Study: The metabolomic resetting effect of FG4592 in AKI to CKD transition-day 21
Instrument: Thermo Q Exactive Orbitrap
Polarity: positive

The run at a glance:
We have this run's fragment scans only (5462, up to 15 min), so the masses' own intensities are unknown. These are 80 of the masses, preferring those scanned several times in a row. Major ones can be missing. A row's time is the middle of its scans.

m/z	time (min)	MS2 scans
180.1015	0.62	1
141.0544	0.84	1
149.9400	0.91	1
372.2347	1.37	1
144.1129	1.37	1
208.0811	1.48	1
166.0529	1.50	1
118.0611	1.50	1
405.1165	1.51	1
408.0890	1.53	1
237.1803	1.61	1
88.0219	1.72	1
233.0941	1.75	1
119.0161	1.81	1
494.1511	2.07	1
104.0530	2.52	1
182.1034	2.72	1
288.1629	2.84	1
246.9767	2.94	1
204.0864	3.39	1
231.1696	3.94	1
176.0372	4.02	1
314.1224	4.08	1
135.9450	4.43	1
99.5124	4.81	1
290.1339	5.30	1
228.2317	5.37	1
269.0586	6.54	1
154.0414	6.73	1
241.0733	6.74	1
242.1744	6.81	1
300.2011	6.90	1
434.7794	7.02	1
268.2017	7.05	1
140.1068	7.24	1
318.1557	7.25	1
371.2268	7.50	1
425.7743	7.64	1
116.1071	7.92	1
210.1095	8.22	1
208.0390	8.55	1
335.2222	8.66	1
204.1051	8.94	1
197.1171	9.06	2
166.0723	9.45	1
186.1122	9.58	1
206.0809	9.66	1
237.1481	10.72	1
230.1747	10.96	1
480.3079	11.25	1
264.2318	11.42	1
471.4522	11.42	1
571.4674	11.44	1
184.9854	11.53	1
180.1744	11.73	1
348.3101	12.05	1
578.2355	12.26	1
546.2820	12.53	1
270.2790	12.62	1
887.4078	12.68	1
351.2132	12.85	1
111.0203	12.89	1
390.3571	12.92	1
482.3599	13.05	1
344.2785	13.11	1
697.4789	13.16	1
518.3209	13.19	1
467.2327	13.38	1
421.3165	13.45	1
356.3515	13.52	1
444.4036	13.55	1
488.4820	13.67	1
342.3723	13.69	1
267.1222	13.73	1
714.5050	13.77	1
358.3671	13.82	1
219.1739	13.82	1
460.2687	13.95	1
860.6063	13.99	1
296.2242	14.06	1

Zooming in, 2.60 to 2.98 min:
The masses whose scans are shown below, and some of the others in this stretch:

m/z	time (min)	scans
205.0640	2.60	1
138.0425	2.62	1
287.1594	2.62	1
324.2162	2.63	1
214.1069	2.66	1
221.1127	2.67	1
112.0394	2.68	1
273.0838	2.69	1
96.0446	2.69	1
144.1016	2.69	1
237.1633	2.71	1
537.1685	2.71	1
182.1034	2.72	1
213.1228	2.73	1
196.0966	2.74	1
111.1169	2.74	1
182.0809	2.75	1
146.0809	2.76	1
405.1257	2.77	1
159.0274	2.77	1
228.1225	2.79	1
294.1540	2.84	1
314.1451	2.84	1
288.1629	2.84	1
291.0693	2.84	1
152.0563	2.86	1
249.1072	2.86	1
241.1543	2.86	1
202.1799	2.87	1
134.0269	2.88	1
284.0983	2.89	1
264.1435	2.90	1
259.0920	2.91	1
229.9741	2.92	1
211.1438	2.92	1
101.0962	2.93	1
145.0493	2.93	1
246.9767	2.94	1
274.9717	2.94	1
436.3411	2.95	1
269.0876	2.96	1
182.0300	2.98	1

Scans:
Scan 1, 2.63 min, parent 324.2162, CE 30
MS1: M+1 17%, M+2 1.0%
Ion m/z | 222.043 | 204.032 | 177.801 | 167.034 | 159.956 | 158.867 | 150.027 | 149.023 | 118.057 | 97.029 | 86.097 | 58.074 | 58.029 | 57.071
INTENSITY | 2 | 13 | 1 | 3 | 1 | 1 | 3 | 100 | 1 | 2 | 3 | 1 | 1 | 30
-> C18H30NO4+; most likely C18H26O4 as [M+NH4]+. No structure assigned. Estimated probability 0.95.
Peaks: 57.071 C4H9+ | 149.023 C8H5O3+

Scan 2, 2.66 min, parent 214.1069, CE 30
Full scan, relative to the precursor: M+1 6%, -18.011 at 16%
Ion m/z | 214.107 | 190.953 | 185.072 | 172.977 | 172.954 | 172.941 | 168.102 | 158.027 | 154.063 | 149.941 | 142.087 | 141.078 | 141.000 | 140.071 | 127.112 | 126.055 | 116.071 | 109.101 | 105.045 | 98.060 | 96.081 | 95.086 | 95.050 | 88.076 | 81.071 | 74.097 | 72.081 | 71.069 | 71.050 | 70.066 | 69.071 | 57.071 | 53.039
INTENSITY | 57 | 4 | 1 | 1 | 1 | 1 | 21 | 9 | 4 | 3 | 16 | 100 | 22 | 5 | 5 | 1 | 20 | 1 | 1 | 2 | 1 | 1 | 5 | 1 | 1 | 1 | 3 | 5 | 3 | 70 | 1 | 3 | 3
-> C10H16NO4+; most likely C10H15NO4 as [M+H]+. No structure assigned. Estimated probability 0.94.
Peaks: 70.066 C4H8N+ | 95.050 C6H7O+ | 116.071 C5H10NO2+ (C5H6O2 lost) | 127.112 C8H15O+ (C2HNO3 lost) | 140.071 C7H10NO2+ (C3H6O2 lost) | 142.087 C7H12NO2+ (C3H4O2 lost) | 168.102 C9H14NO2+ (CH2O2 lost) | 214.107 precursor

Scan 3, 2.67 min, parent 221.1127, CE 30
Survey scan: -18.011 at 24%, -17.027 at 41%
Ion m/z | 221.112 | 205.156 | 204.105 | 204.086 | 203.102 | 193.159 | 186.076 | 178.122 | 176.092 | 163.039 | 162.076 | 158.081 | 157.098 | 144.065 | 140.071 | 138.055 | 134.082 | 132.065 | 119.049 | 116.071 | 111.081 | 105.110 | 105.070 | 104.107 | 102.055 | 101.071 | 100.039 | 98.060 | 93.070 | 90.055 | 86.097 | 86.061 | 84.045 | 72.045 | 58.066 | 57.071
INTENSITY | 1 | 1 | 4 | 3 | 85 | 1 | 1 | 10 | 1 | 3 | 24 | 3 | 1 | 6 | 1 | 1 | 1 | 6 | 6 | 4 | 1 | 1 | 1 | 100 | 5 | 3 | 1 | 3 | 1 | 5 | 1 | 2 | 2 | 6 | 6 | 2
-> C8H17N2O5+; most likely C8H16N2O5 as [M+H]+. No structure assigned. Estimated probability 0.85.
Peaks: 58.066 C3H8N+ | 72.045 C3H6NO+ | 90.055 C3H8NO2+ | 102.055 C4H8NO2+ | 104.107 C5H14NO+ | 116.071 C5H10NO2+ | 132.065 C5H10NO3+ (C3H7NO2 lost) | 144.065 C6H10NO3+ (C2H7NO2 lost) | 162.076 C6H12NO4+ (C2H5NO lost) | 203.102 C8H15N2O4+ (H2O lost) | 221.112 precursor
Structure candidates for C8H16N2O5 [M+H]+, most likely first: 5-amino-2-(2,3-dihydroxypropylamino)-5-oxopentanoic acid, NC(=O)CCC(NCC(O)CO)C(=O)O, p=8% | CC(NC(CCC(N)=O)C(=O)O)C(O)O, p=6% | not listed, p=86%

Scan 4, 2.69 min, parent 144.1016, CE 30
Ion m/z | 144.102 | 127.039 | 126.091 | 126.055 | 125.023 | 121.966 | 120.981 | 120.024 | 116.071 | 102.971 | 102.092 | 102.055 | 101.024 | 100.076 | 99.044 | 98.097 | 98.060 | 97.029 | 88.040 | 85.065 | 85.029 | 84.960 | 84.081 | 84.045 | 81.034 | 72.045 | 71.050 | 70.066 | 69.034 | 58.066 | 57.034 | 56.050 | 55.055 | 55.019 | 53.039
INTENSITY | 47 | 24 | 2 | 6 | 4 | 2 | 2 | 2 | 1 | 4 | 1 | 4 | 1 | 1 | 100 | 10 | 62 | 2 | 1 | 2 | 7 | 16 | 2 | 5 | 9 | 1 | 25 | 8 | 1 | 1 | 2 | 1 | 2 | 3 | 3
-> Ion formula C7H14NO2+; adduct and structure open. Estimated probability 0.99.
Peaks: 70.066 C4H8N+ (C3H6O2 lost) | 71.050 C4H7O+ (C3H7NO lost) | 81.034 C5H5O+ | 84.045 C4H6NO+ (C3H8O lost) | 85.029 C4H5O2+ (C3H9N lost) | 98.060 C5H8NO+ (C2H6O lost) | 98.097 C6H12N+ (CH2O2 lost) | 99.044 C5H7O2+ (C2H7N lost) | 144.102 precursor

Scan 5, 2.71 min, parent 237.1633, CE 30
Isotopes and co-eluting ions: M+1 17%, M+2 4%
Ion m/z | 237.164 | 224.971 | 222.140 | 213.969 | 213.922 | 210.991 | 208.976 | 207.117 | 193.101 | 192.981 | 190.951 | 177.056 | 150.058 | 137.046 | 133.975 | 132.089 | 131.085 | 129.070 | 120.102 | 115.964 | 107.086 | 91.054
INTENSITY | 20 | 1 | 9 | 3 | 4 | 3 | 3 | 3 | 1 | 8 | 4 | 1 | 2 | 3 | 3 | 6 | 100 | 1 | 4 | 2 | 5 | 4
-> Ion formula C18H21+; adduct and structure open. Estimated probability 0.94.
Peaks: 91.054 C7H7+ | 107.086 C8H11+ | 131.085 C10H11+ | 237.164 precursor

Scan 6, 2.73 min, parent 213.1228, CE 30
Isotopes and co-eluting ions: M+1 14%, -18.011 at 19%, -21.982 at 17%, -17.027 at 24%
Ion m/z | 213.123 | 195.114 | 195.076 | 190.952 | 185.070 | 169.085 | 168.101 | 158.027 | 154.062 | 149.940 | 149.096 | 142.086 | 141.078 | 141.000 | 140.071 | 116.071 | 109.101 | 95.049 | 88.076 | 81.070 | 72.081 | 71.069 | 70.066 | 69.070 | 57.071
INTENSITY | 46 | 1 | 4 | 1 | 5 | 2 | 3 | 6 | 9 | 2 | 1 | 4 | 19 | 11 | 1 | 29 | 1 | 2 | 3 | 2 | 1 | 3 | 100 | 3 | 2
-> C10H17N2O3+; most likely C10H16N2O3 as [M+H]+. No structure assigned. Estimated probability 0.98. Likely class: Carboxylic acids and derivatives.
Peaks: 70.066 C4H8N+ | 116.071 C5H10NO2+ (C5H7NO lost) | 213.123 precursor
Structure candidates for C10H16N2O3 [M+H]+, most likely first: Pro-Pro, O=C(O)C1CCCN1C(=O)C1CCCN1, p=24% | 1-(2-aminopent-4-enoyl)pyrrolidine-2-carboxylic acid, C=CCC(N)C(=O)N1CCCC1C(=O)O, p=6% | not listed, p=70%

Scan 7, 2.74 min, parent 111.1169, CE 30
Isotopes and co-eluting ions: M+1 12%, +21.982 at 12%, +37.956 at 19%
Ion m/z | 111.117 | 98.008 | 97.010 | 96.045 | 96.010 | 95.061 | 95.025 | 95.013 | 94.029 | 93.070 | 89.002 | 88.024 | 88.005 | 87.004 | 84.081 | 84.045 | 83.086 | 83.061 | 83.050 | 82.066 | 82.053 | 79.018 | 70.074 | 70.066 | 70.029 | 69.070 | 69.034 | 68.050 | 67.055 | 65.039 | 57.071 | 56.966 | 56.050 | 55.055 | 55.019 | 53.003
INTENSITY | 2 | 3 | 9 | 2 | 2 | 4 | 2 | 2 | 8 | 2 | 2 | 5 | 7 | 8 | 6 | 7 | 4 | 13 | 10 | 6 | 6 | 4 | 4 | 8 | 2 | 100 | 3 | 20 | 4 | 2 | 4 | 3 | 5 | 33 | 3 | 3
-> Ion formula C8H15+; adduct and structure open. Estimated probability 0.92.
Peaks: 55.055 C4H7+ (C4H8 lost) | 67.055 C5H7+ (C3H8 lost) | 69.070 C5H9+ (C3H6 lost) | 83.086 C6H11+ (C2H4 lost) | 111.117 precursor

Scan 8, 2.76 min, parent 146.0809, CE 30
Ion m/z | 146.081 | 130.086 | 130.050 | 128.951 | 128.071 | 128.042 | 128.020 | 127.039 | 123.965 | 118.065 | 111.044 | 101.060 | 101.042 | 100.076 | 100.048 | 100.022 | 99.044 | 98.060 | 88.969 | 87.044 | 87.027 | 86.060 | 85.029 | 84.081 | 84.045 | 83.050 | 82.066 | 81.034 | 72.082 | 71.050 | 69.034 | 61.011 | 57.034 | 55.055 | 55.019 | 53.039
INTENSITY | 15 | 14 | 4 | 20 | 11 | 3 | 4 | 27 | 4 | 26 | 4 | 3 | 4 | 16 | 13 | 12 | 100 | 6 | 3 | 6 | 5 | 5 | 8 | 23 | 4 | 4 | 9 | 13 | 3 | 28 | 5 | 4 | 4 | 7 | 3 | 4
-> Ion formula C6H12NO3+; adduct and structure open. Estimated probability 0.98.
Peaks: 55.055 C4H7+ (C2H5NO3 lost) | 57.034 C3H5O+ (C3H7NO2 lost) | 69.034 C4H5O+ (C2H7NO2 lost) | 71.050 C4H7O+ (C2H5NO2 lost) | 81.034 C5H5O+ | 82.066 C5H8N+ (CH2O2 + H2O lost) | 83.050 C5H7O+ (CH5NO2 lost) | 84.045 C4H6NO+ (C2H6O2 lost) | 84.081 C5H10N+ (CH2O3 lost) | 85.029 C4H5O2+ (C2H7NO lost) | 86.060 C4H8NO+ (C2H4O2 lost) | 87.044 C4H7O2+ (C2H5NO lost) | 98.060 C5H8NO+ (CH4O2 lost) | 99.044 C5H7O2+ (CH5NO lost) | 100.076 C5H10NO+ (CH2O2 lost) | 128.071 C6H10NO2+ (H2O lost) | 130.050 C5H8NO3+ (CH4 lost) | 146.081 precursor

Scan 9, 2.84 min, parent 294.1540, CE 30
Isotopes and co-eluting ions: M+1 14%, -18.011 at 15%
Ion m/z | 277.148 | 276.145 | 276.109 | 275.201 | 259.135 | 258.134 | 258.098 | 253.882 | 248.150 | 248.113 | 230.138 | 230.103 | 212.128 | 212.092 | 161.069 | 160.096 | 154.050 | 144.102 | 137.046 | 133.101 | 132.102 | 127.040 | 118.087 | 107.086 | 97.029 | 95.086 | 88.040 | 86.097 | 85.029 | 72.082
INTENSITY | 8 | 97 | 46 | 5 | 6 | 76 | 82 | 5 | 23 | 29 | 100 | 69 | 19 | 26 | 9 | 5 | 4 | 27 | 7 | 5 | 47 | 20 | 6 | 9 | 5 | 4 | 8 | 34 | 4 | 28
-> C12H24NO7+; most likely C12H23NO7 as [M+H]+. No structure assigned. Estimated probability 0.99. Likely class: Carboxylic acids and derivatives.
Peaks: 72.082 C4H10N+ | 86.097 C5H12N+ | 88.040 C3H6NO2+ | 95.086 C7H11+ | 97.029 C5H5O2+ | 107.086 C8H11+ | 118.087 C5H12NO2+ | 127.040 C6H7O3+ | 132.102 C6H14NO2+ | 133.101 C10H13+ | 144.102 C7H14NO2+ | 154.050 C7H8NO3+ | 160.096 C7H14NO3+ | 212.092 C10H14NO4+ | 212.128 C11H18NO3+ | 230.103 C10H16NO5+ | 230.138 C11H20NO4+ (CH2O2 + H2O lost) | 248.113 C10H18NO6+ (C2H6O lost) | 248.150 C11H22NO5+ (CH2O2 lost) | 258.134 C12H20NO5+ (2 H2O lost) | 276.145 C12H22NO6+ (H2O lost)

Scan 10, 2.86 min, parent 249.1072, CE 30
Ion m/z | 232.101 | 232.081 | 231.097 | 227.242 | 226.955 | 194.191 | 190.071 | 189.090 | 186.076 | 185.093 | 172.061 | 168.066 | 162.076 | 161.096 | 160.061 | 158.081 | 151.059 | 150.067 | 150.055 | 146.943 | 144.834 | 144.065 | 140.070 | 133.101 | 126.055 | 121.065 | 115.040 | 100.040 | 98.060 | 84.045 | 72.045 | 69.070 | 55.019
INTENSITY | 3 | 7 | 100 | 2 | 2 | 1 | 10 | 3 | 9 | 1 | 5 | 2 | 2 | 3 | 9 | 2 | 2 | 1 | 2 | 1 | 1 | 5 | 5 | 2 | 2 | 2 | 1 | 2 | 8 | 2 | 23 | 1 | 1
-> C9H17N2O6+; most likely C9H16N2O6 as [M+H]+. No structure assigned. Estimated probability 0.86.
Peaks: 72.045 C3H6NO+ | 98.060 C5H8NO+ | 140.070 C7H10NO2+ | 144.065 C6H10NO3+ | 160.061 C6H10NO4+ (C3H7NO2 lost) | 172.061 C7H10NO4+ (C2H7NO2 lost) | 186.076 C8H12NO4+ (CH5NO2 lost) | 190.071 C7H12NO5+ (C2H5NO lost) | 231.097 C9H15N2O5+ (H2O lost)

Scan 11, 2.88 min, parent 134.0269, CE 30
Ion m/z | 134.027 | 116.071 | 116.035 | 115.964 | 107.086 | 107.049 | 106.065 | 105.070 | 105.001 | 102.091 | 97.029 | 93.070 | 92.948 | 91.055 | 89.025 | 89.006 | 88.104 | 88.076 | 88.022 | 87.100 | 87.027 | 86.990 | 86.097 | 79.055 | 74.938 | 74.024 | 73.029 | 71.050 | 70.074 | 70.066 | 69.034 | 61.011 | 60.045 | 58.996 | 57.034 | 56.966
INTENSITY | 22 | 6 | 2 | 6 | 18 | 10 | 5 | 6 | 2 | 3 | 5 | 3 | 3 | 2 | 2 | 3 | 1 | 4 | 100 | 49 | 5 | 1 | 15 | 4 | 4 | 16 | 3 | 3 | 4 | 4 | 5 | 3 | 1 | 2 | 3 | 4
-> C4H8NO2S+; most likely C4H7NO2S as [M+H]+. No structure assigned. Estimated probability 0.96.
Peaks: 69.034 C4H5O+ (H3NOS lost) | 70.066 C4H8N+ (O2S lost) | 74.024 C2H4NO2+ (C2H4S lost) | 88.022 C3H6NS+ (CH2O2 lost) | 134.027 precursor
Structure candidates for C4H7NO2S [M+H]+, most likely first: Thiazolidine-4-carboxylic acid, O=C(O)C1CSCN1, p=49% | 2-amino-4-sulfanylidenebutanoic acid, NC(CC=S)C(=O)O, p=5% | 3,4-dihydro-2H-1,3-thiazole-1-carboxylic acid, O=C(O)S1=CCNC1, p=3% | not listed, p=43%

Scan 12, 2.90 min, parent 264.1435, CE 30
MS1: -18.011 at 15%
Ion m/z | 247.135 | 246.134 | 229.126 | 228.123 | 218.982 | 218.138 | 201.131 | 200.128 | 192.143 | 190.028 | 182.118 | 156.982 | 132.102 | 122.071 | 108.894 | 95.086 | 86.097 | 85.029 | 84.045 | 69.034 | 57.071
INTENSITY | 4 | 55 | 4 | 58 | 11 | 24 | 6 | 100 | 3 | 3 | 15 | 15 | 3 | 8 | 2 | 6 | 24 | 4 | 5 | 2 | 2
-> C11H22NO6+; most likely C11H21NO6 as [M+H]+. No structure assigned. Estimated probability 0.96. Likely class: Carboxylic acids and derivatives.
Peaks: 84.045 C4H6NO+ | 85.029 C4H5O2+ | 86.097 C5H12N+ | 95.086 C7H11+ | 182.118 C10H16NO2+ | 200.128 C10H18NO3+ (CH2O2 + H2O lost) | 218.138 C10H20NO4+ (CH2O2 lost) | 228.123 C11H18NO4+ (2 H2O lost) | 246.134 C11H20NO5+ (H2O lost)
Structure candidates for C11H21NO6 [M+H]+, most likely first: CC(C)CC(NCC(=O)C(O)C(O)CO)C(=O)O, p=19% | CC(C)CC(NCC1(O)OCC(O)C1O)C(=O)O (in silico), p=6% | not listed, p=75%

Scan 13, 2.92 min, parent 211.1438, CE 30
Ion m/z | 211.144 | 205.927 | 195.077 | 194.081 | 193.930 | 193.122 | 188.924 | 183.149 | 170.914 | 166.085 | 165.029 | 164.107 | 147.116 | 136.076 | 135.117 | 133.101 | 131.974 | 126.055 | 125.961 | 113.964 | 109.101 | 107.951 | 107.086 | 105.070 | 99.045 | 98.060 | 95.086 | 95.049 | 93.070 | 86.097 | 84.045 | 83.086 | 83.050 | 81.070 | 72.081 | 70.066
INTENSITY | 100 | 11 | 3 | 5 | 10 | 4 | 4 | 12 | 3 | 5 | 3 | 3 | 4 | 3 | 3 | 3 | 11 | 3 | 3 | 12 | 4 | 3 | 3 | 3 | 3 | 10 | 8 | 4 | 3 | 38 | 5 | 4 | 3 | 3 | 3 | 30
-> Ion formula C11H19N2O2+; adduct and structure open. Estimated probability 0.99. Likely class: Carboxylic acids and derivatives.
Peaks: 70.066 C4H8N+ | 72.081 C4H10N+ | 81.070 C6H9+ | 83.050 C5H7O+ | 83.086 C6H11+ | 84.045 C4H6NO+ | 86.097 C5H12N+ | 93.070 C7H9+ | 95.049 C6H7O+ | 95.086 C7H11+ | 98.060 C5H8NO+ | 99.045 C5H7O2+ | 105.070 C8H9+ | 107.086 C8H11+ | 109.101 C8H13+ | 126.055 C6H8NO2+ (C5H11N lost) | 133.101 C10H13+ (CH6N2O2 lost) | 135.117 C10H15+ (CH4N2O2 lost) | 136.076 C8H10NO+ (C3H9NO lost) | 164.107 C10H14NO+ (CH5NO lost) | 183.149 C10H19N2O+ (CO lost) | 211.144 precursor

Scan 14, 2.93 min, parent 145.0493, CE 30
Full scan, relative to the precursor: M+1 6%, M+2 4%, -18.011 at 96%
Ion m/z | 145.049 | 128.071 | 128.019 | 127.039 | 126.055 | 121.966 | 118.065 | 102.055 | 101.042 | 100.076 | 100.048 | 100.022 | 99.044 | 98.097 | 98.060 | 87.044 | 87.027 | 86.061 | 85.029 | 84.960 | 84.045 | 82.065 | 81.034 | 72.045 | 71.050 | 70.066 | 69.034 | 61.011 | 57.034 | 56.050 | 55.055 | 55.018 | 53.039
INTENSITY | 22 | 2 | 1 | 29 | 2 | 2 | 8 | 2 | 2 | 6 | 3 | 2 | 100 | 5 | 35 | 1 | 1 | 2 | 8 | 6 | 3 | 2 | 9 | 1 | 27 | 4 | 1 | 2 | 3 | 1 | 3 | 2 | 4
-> Ion formula C6H9O4+; adduct and structure open. Estimated probability 1.00.
Peaks: 71.050 C4H7O+ (C2H2O3 lost) | 81.034 C5H5O+ (CH2O2 + H2O lost) | 85.029 C4H5O2+ (C2H4O2 lost) | 99.044 C5H7O2+ (CH2O2 lost) | 127.039 C6H7O3+ (H2O lost) | 145.049 precursor

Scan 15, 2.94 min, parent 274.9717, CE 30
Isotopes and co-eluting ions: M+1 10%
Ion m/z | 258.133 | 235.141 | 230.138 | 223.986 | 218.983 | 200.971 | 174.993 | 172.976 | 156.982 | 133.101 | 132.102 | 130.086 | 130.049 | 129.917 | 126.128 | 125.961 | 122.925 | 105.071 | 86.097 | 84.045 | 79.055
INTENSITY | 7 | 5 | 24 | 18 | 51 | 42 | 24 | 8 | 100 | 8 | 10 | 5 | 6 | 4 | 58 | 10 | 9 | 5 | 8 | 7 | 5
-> Precursor loses C2H2O3 to 200.971.

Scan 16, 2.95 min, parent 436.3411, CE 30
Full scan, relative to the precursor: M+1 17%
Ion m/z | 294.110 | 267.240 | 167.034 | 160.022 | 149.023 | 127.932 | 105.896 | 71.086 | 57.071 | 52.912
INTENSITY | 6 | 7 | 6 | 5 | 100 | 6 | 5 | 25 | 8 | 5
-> C26H46NO4+; most likely C26H42O4 as [M+NH4]+. No structure assigned. Estimated probability 0.91. Likely class: Benzene and substituted derivatives.
Peaks: 57.071 C4H9+ | 71.086 C5H11+ | 149.023 C8H5O3+ | 167.034 C8H7O4+
Structure candidates for C26H42O4 [M+NH4]+, most likely first: Dinonyl phthalate, CCCCCCCCCOC(=O)c1ccccc1C(=O)OCCCCCCCCC, p=11% | Octyl decyl phthalate, CCCCCCCCCCOC(=O)c1ccccc1C(=O)OCCCCCCCC, p=5% | 1-O-heptyl 2-O-undecyl benzene-1,2-dicarboxylate, CCCCCCCCCCCOC(=O)c1ccccc1C(=O)OCCCCCCC, p=4% | bis(2-ethylheptyl) benzene-1,2-dicarboxylate, CCCCCC(CC)COC(=O)c1ccccc1C(=O)OCC(CC)CCCCC, p=3% | not listed, p=77%

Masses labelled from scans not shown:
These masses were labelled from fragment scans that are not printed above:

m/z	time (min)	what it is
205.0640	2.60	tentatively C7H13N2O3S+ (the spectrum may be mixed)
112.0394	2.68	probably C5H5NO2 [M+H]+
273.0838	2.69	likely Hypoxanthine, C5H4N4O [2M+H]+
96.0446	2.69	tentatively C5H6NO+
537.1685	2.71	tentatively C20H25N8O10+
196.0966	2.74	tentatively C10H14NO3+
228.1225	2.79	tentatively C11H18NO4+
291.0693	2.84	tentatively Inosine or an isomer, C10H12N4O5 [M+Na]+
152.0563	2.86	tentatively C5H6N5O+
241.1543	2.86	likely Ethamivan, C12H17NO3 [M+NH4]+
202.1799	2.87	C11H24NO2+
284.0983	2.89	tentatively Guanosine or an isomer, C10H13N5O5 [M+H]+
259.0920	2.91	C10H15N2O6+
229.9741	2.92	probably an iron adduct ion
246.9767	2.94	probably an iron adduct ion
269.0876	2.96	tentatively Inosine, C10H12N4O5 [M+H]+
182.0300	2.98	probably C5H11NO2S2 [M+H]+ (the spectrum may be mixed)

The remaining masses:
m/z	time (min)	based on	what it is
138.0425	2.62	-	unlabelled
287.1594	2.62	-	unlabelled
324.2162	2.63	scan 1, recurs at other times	probably C18H26O4 [M+NH4]+ (perhaps background, or a peak's tail)
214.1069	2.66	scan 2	probably C10H15NO4 [M+H]+
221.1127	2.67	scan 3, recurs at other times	probably C8H16N2O5 [M+H]+ (perhaps background, or a peak's tail)
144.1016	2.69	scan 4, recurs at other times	C7H14NO2+ (perhaps background, or a peak's tail)
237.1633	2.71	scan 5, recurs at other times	C18H21+ (perhaps background, or a peak's tail)
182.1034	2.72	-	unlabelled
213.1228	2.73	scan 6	probably C10H16N2O3 [M+H]+
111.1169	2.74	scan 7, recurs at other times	C8H15+ (perhaps background, or a peak's tail)
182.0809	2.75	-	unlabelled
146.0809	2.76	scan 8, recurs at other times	C6H12NO3+ (perhaps background, or a peak's tail)
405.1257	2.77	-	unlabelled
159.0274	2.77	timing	probably [M+Na]+ of the molecule that gives 273.0838 (likely Hypoxanthine)
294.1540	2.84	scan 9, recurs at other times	probably C12H23NO7 [M+H]+ (perhaps background, or a peak's tail)
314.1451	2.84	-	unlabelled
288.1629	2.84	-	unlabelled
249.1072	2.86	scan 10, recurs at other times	probably C9H16N2O6 [M+H]+ (perhaps background, or a peak's tail)
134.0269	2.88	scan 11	probably C4H7NO2S [M+H]+
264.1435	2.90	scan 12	probably C11H21NO6 [M+H]+
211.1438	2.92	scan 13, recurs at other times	C11H19N2O2+ (perhaps background, or a peak's tail)
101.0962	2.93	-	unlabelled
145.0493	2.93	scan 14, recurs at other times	C6H9O4+ (perhaps background, or a peak's tail)
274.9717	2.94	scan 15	unlabelled
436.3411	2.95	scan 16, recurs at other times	probably C26H42O4 [M+NH4]+ (perhaps background, or a peak's tail)

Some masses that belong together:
- At 2.69 min, 2 masses probably come from one molecule, likely Hypoxanthine (C5H4N4O): 273.0838 [2M+H]+ and 159.0274 [M+Na]+.